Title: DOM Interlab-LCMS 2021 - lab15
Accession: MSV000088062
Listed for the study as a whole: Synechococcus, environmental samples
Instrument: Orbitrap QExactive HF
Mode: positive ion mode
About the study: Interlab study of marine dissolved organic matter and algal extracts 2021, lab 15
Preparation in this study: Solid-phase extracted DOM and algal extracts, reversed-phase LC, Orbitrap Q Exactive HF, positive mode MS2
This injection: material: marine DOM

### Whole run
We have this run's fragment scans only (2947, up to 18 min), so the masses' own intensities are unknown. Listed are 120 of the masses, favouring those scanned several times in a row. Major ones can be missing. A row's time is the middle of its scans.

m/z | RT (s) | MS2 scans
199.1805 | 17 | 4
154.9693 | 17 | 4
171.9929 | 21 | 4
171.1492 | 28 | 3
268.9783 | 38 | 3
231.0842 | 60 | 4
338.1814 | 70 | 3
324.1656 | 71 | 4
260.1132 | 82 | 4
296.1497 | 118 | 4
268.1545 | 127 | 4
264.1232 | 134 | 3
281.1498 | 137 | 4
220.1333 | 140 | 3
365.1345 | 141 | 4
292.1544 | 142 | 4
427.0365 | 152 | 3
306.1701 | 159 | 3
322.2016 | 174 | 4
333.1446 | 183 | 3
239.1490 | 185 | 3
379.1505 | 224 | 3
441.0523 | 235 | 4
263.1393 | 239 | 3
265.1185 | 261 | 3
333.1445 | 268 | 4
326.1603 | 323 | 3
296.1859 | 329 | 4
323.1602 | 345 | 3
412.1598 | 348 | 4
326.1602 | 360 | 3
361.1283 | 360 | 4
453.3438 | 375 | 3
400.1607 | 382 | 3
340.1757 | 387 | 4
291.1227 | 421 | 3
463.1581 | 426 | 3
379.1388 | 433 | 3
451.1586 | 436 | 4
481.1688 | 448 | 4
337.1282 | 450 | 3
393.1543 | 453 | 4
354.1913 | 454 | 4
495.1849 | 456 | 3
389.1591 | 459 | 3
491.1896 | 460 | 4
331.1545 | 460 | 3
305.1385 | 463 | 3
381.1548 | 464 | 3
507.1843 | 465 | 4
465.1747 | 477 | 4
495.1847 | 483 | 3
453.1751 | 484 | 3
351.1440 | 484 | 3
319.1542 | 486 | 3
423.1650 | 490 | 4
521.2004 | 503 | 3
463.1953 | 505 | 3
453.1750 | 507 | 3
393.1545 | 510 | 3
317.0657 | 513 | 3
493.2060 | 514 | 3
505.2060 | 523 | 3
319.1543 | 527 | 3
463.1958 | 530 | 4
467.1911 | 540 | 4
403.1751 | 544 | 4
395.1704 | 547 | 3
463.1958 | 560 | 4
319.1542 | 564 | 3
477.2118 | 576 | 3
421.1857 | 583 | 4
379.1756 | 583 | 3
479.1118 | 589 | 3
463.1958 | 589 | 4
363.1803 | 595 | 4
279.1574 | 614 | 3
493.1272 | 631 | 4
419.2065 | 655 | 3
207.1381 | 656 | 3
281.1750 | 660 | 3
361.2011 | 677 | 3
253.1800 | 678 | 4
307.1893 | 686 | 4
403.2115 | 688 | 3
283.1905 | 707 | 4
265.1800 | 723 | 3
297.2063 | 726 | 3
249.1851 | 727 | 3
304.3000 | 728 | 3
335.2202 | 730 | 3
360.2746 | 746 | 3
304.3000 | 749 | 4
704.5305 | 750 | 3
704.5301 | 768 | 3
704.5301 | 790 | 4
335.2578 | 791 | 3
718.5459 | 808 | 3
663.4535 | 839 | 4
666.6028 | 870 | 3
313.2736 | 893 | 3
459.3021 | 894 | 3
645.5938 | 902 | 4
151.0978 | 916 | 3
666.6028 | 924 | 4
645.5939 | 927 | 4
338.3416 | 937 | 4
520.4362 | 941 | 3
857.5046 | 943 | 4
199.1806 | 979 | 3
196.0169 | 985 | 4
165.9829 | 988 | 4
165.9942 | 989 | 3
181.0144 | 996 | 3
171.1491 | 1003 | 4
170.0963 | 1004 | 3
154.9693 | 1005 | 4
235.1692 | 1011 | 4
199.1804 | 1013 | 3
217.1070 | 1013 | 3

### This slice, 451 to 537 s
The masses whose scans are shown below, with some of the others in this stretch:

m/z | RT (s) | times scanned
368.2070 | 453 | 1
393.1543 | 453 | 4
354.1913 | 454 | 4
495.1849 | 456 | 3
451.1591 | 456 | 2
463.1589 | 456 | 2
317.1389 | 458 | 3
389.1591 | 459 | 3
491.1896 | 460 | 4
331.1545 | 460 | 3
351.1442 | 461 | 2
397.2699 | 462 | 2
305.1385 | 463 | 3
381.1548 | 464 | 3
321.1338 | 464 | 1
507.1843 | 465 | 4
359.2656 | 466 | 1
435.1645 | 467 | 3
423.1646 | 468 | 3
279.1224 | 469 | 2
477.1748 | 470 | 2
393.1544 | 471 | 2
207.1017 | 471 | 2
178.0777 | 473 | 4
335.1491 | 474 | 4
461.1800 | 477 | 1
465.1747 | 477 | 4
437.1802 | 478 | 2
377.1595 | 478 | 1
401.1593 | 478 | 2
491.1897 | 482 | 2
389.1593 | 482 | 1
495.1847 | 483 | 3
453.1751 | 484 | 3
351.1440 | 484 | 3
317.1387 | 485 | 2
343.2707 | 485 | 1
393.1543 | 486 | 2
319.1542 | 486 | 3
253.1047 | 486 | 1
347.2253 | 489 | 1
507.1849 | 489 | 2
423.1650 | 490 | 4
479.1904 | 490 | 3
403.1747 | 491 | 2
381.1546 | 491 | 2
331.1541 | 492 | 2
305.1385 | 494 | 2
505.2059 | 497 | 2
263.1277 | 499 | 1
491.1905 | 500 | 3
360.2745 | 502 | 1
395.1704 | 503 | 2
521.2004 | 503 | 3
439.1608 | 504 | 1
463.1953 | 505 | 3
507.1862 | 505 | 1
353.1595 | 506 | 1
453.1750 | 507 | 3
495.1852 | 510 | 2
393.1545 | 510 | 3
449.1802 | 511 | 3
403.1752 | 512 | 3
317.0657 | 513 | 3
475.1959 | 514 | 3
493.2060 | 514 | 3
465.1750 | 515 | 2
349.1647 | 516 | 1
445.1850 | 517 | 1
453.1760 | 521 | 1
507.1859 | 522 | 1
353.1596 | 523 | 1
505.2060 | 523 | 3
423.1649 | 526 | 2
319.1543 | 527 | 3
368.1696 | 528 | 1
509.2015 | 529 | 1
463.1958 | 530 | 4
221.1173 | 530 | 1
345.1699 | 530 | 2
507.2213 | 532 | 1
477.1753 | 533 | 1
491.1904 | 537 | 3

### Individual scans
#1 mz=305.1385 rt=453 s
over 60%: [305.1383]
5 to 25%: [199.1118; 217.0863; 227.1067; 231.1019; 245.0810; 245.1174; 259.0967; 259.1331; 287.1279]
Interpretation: Composition C17H21O5+; not identified further.
Annotated peaks:
  199.1118 C14H15O+
  217.0863 C13H13O3+
  227.1067 C15H15O2+
  231.1019 C14H15O3+
  245.0810 C14H13O4+
  245.1174 C15H17O3+
  259.0967 C15H15O4+
  259.1331 C16H19O3+
  287.1279 C17H19O4+
  305.1383 C17H21O5+ precursor

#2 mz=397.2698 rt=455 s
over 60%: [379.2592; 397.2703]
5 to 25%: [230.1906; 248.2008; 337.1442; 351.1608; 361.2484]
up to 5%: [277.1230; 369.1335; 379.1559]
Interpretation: Formula candidates: C21H37N2O5+ 0.88. The first would be C21H36N2O5 as [M+H]+. If C21H37N2O5+: fragments: 379.2592 C21H35N2O4+, 248.2008 C16H26NO+, 230.1906 C16H24N+. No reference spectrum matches.

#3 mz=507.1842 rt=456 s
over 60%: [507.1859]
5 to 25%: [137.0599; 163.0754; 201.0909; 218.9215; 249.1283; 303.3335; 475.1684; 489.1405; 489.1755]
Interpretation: Precursor loses H2O to 489.1755. No confident formula. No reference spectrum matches.

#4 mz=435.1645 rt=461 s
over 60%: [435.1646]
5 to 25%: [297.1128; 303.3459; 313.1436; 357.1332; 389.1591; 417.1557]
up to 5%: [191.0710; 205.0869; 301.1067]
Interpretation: C22H27O9+; most likely C22H26O9 as [M+H]+. No structure assigned.
Annotated peaks:
  191.0710 C11H11O3+
  205.0869 C12H13O3+
  297.1128 C18H17O4+
  313.1436 C19H21O4+
  357.1332 C20H21O6+
  417.1557 C22H25O8+
  435.1646 C22H27O9+ precursor

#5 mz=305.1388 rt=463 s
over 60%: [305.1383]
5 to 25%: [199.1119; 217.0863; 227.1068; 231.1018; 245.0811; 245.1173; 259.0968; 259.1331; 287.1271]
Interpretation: Composition C17H21O5+; not identified further.
Annotated peaks:
  199.1119 C14H15O+
  217.0863 C13H13O3+
  227.1068 C15H15O2+
  231.1018 C14H15O3+
  245.0811 C14H13O4+
  245.1173 C15H17O3+
  259.0968 C15H15O4+
  259.1331 C16H19O3+
  305.1383 C17H21O5+ precursor

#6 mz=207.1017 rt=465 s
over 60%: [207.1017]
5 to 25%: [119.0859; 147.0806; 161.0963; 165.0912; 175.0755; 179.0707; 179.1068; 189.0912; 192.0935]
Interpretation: Composition C12H15O3+; not identified further.
Annotated peaks:
  119.0859 C9H11+
  147.0806 C10H11O+
  161.0963 C11H13O+
  165.0912 C10H13O2+
  175.0755 C11H11O2+
  179.0707 C10H11O3+
  179.1068 C11H15O2+
  189.0912 C12H13O2+
  207.1017 C12H15O3+ precursor

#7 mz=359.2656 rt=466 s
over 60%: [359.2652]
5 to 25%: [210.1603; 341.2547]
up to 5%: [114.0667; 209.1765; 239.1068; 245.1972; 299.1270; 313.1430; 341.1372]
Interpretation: Formula candidates: C17H35N4O4+ 0.63. The first would be C17H34N4O4 as [M+H]+. If C17H35N4O4+: peaks explained: 341.2547 C17H33N4O3+, 245.1972 C11H25N4O2+, 210.1603 C11H20N3O+, 209.1765 C11H21N4+, 114.0667 C4H8N3O+. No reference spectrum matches.

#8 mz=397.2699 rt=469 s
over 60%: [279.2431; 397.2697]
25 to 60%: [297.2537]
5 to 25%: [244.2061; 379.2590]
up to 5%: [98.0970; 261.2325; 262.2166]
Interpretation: Tentative composition C21H37N2O5+.
Annotated peaks:
  98.0970 C6H12N+
  244.2061 C17H26N+
  261.2325 C17H29N2+
  262.2166 C17H28NO+
  279.2431 C17H31N2O+
  297.2537 C17H33N2O2+
  379.2590 C21H35N2O4+
  397.2697 C21H37N2O5+ precursor

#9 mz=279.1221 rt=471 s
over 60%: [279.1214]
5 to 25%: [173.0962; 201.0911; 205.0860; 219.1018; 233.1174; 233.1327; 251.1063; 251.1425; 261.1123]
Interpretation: Precursor loses H2O to 261.1123, CH2O2 to 233.1174, C2H4O2 to 219.1018. No confident formula. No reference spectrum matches.

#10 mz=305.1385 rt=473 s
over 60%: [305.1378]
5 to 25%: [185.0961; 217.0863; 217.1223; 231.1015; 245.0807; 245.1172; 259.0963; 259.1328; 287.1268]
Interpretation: Composition C17H21O5+; not identified further.
Annotated peaks:
  185.0961 C13H13O+
  217.0863 C13H13O3+
  217.1223 C14H17O2+
  231.1015 C14H15O3+
  245.1172 C15H17O3+
  259.1328 C16H19O3+
  305.1378 C17H21O5+ precursor

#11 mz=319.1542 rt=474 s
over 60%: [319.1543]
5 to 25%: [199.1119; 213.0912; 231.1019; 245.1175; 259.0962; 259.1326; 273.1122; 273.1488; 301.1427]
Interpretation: Composition C18H23O5+; not identified further.
Annotated peaks:
  199.1119 C14H15O+
  213.0912 C14H13O2+
  231.1019 C14H15O3+
  245.1175 C15H17O3+
  273.1122 C16H17O4+
  273.1488 C17H21O3+
  319.1543 C18H23O5+ precursor

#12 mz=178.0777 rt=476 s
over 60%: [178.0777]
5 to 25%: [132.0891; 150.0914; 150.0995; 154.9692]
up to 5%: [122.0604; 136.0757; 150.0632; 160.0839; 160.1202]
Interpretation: No confident formula. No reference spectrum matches.

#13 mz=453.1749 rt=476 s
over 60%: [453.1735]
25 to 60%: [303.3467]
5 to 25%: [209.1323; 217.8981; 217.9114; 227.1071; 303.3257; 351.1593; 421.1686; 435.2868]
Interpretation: No confident formula. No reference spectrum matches.

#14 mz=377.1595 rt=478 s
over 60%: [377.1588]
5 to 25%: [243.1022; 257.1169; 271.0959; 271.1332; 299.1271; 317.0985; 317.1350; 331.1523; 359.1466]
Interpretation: Composition C20H25O7+; not identified further. A better scan would help confirm this.

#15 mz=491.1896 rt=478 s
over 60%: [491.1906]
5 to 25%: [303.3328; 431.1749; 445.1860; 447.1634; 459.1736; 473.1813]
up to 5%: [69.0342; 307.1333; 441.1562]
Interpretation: Tentative composition C25H31O10+. A better scan would help confirm this.
Annotated peaks:
  69.0342 C4H5O+
  307.1333 C20H19O3+
  441.1562 C24H25O8+
  445.1860 C24H29O8+
  473.1813 C25H29O9+
  491.1906 C25H31O10+ precursor

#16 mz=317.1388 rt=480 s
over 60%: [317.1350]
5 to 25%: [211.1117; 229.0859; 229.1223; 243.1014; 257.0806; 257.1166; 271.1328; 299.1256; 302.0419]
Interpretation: No confident formula. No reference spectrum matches.

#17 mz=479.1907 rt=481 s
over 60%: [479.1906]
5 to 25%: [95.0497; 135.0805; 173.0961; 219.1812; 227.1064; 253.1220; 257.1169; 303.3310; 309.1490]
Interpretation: Tentative composition C24H31O10+.
Annotated peaks:
  95.0497 C6H7O+
  135.0805 C9H11O+
  173.0961 C12H13O+
  309.1490 C20H21O3+
  479.1906 C24H31O10+ precursor
Candidates for C24H30O10 [M+H]+, with the chance of each:
  C=C1CC(OC(=O)C(C)=CCOC(C)=O)C2C(=C)C(=O)OC2C=C(C)C(OC(C)=O)CC1OO 13%
  something else 87%

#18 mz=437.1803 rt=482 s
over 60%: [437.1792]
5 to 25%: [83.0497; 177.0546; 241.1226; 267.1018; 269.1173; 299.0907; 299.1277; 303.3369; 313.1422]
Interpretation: Small ions: 83.0497 C5H7O+. No confident formula. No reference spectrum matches.

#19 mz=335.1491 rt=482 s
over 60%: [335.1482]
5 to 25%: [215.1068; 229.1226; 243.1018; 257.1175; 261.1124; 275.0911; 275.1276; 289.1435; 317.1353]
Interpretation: Composition C18H23O6+; not identified further.
Annotated peaks:
  215.1068 C14H15O2+
  229.1226 C15H17O2+
  243.1018 C15H15O3+
  257.1175 C16H17O3+
  261.1124 C15H17O4+
  289.1435 C17H21O4+
  335.1482 C18H23O6+ precursor

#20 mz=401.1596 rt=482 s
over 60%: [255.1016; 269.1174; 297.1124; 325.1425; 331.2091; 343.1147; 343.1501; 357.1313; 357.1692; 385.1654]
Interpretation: Tentative composition C22H25O7+. A better scan would help confirm this.

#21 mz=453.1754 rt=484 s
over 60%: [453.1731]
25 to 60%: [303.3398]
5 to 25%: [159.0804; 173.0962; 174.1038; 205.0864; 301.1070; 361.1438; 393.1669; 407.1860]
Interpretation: No confident formula. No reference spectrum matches.

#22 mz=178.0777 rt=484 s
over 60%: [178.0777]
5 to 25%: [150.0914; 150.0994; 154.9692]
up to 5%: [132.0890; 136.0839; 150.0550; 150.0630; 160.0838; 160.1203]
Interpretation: No confident formula. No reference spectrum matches.

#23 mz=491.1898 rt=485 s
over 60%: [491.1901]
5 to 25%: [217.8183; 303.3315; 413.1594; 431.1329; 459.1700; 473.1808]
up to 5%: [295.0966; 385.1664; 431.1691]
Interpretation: Tentative composition C23H32NaO10+.
Annotated peaks:
  385.1664 C22H25O6+
  431.1329 C20H24NaO9+
  431.1691 C21H28NaO8+
  473.1808 C23H30NaO9+
  491.1901 C23H32NaO10+ precursor

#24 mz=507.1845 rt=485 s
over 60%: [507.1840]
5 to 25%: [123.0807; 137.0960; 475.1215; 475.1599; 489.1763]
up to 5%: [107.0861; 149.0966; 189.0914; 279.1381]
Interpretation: Tentative composition C23H32NaO11+. A better scan would help confirm this.
Annotated peaks:
  107.0861 C8H11+
  123.0807 C8H11O+
  137.0960 C9H13O+
  149.0966 C10H13O+
  189.0914 C12H13O2+
  475.1599 C22H28NaO10+
  489.1763 C23H30NaO10+
  507.1840 C23H32NaO11+ precursor

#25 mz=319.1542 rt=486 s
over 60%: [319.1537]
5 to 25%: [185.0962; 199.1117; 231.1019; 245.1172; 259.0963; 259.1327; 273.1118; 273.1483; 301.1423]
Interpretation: Composition C18H23O5+; not identified further.
Annotated peaks:
  185.0962 C13H13O+
  199.1117 C14H15O+
  231.1019 C14H15O3+
  245.1172 C15H17O3+
  319.1537 C18H23O5+ precursor

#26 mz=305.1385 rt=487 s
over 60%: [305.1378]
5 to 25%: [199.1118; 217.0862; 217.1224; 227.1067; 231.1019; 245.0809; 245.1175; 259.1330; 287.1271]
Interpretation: Composition C17H21O5+; not identified further.
Annotated peaks:
  199.1118 C14H15O+
  217.0862 C13H13O3+
  217.1224 C14H17O2+
  227.1067 C15H15O2+
  231.1019 C14H15O3+
  245.0809 C14H13O4+
  245.1175 C15H17O3+
  259.1330 C16H19O3+
  305.1378 C17H21O5+ precursor

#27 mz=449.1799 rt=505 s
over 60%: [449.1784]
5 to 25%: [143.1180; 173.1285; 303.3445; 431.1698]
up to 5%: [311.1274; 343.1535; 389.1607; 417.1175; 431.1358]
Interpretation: Precursor loses H2O to 431.1698, C2H4O2 to 389.1607. No confident formula. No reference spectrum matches.

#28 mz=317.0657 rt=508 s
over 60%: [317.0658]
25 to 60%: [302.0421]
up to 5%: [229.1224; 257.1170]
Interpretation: Composition C16H13O7+; not identified further.
Annotated peaks:
  302.0421 C15H10O7+•
  317.0658 C16H13O7+ precursor

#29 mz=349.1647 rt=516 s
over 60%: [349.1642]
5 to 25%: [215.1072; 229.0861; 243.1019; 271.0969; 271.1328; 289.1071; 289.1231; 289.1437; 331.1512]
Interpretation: C19H25O6+; most likely C19H24O6 as [M+H]+. No structure assigned.
Annotated peaks:
  215.1072 C14H15O2+
  229.0861 C14H13O3+
  243.1019 C15H15O3+
  271.0969 C16H15O4+
  271.1328 C17H19O3+
  289.1071 C16H17O5+
  289.1437 C17H21O4+
  349.1642 C19H25O6+ precursor

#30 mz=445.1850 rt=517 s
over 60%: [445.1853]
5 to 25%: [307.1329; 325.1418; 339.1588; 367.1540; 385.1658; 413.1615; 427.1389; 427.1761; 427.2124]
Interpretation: Tentative composition C24H29O8+.
Annotated peaks:
  307.1329 C20H19O3+
  367.1540 C22H23O5+
  385.1658 C22H25O6+
  413.1615 C23H25O7+
  427.1761 C24H27O7+
  445.1853 C24H29O8+ precursor

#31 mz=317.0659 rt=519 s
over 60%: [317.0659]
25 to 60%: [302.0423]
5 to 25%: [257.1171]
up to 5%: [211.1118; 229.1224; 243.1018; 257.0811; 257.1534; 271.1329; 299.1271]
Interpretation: Composition C16H13O7+; not identified further.
Annotated peaks:
  302.0423 C15H10O7+•
  317.0659 C16H13O7+ precursor

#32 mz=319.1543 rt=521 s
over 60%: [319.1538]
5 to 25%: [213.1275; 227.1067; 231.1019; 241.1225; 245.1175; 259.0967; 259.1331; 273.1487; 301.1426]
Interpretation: Composition C18H23O5+; not identified further.
Annotated peaks:
  213.1275 C15H17O+
  227.1067 C15H15O2+
  231.1019 C14H15O3+
  241.1225 C16H17O2+
  245.1175 C15H17O3+
  259.0967 C15H15O4+
  259.1331 C16H19O3+
  273.1487 C17H21O3+
  319.1538 C18H23O5+ precursor

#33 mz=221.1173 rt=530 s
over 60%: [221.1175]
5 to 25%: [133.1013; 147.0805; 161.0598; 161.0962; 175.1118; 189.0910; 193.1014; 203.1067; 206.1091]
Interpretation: Composition C13H17O3+; not identified further.
Annotated peaks:
  133.1013 C10H13+
  147.0805 C10H11O+
  161.0598 C10H9O2+
  161.0962 C11H13O+
  175.1118 C12H15O+
  189.0910 C12H13O2+
  203.1067 C13H15O2+
  221.1175 C13H17O3+ precursor

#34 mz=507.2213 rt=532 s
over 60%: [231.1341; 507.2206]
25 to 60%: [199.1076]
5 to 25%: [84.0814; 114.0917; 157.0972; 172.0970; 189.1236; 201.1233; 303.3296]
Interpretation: Small ions: 114.0917 C6H12NO+, 84.0814 C5H10N+. No confident formula. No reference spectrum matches.

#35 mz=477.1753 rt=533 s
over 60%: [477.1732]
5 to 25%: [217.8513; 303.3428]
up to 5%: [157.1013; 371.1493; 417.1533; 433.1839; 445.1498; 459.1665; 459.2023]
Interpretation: Precursor loses H2O to 459.1665, CH4O to 445.1498. Small ions: 157.1013 C12H13+. No confident formula. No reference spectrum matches.

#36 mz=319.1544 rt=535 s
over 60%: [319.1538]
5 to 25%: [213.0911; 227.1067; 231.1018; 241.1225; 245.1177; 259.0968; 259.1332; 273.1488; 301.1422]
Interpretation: Composition C18H23O5+; not identified further.
Annotated peaks:
  213.0911 C14H13O2+
  227.1067 C15H15O2+
  231.1018 C14H15O3+
  241.1225 C16H17O2+
  245.1177 C15H17O3+
  259.0968 C15H15O4+
  259.1332 C16H19O3+
  273.1488 C17H21O3+
  319.1538 C18H23O5+ precursor

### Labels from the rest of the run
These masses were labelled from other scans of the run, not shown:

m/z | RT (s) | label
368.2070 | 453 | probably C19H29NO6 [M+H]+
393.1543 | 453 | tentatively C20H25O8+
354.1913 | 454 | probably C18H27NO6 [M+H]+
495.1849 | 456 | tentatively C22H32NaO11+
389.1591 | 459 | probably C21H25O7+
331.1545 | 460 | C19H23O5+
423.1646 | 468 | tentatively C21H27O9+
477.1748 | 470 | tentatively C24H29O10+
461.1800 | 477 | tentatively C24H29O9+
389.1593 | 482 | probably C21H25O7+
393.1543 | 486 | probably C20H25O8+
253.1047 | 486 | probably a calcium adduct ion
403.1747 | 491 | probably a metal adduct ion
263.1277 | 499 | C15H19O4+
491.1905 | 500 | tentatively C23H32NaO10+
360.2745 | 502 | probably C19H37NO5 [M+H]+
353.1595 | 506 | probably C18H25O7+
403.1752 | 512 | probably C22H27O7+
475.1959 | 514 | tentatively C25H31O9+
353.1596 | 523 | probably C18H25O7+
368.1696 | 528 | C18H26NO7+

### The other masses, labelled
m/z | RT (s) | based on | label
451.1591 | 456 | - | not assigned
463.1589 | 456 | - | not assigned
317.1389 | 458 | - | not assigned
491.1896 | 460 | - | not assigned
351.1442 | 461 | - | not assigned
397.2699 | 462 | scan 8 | tentatively C21H37N2O5+
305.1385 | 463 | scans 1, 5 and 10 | C17H21O5+
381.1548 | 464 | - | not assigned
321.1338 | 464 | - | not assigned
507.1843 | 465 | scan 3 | not assigned
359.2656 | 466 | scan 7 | not assigned
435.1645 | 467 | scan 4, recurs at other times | probably C22H26O9 [M+H]+ (perhaps background, or a peak's tail)
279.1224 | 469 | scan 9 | not assigned
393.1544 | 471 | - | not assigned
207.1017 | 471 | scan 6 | C12H15O3+
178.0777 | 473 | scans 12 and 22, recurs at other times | not assigned (perhaps background, or a peak's tail)
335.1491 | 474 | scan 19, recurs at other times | C18H23O6+ (perhaps background, or a peak's tail)
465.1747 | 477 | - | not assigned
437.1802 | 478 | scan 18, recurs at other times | not assigned (perhaps background, or a peak's tail)
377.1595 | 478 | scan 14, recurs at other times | probably C20H25O7+ (perhaps background, or a peak's tail)
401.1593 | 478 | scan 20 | tentatively C22H25O7+
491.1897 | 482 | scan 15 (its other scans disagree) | tentatively C25H31O10+
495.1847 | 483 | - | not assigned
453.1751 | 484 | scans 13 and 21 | not assigned
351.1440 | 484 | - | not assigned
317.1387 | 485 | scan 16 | not assigned
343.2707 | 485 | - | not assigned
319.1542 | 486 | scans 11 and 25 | C18H23O5+
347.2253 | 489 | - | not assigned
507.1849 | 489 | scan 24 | tentatively C23H32NaO11+
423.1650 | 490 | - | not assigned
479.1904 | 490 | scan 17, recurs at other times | tentatively C24H31O10+ (perhaps background, or a peak's tail)
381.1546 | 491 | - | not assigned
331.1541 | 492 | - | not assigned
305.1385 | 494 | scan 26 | C17H21O5+
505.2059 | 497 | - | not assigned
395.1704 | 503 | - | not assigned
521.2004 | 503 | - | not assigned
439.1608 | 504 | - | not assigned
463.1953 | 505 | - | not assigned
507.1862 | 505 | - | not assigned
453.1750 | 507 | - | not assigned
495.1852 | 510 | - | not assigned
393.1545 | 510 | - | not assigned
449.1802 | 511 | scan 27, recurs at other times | not assigned (perhaps background, or a peak's tail)
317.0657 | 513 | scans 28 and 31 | C16H13O7+
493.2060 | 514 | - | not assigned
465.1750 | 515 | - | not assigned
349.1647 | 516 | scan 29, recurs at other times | probably C19H24O6 [M+H]+ (perhaps background, or a peak's tail)
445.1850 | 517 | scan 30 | tentatively C24H29O8+
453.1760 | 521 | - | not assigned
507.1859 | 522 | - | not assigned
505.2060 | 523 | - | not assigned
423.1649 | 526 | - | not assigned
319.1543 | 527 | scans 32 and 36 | C18H23O5+
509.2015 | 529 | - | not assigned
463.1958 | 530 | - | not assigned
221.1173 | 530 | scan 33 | C13H17O3+
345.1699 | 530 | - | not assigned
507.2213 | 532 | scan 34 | not assigned
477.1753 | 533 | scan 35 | not assigned
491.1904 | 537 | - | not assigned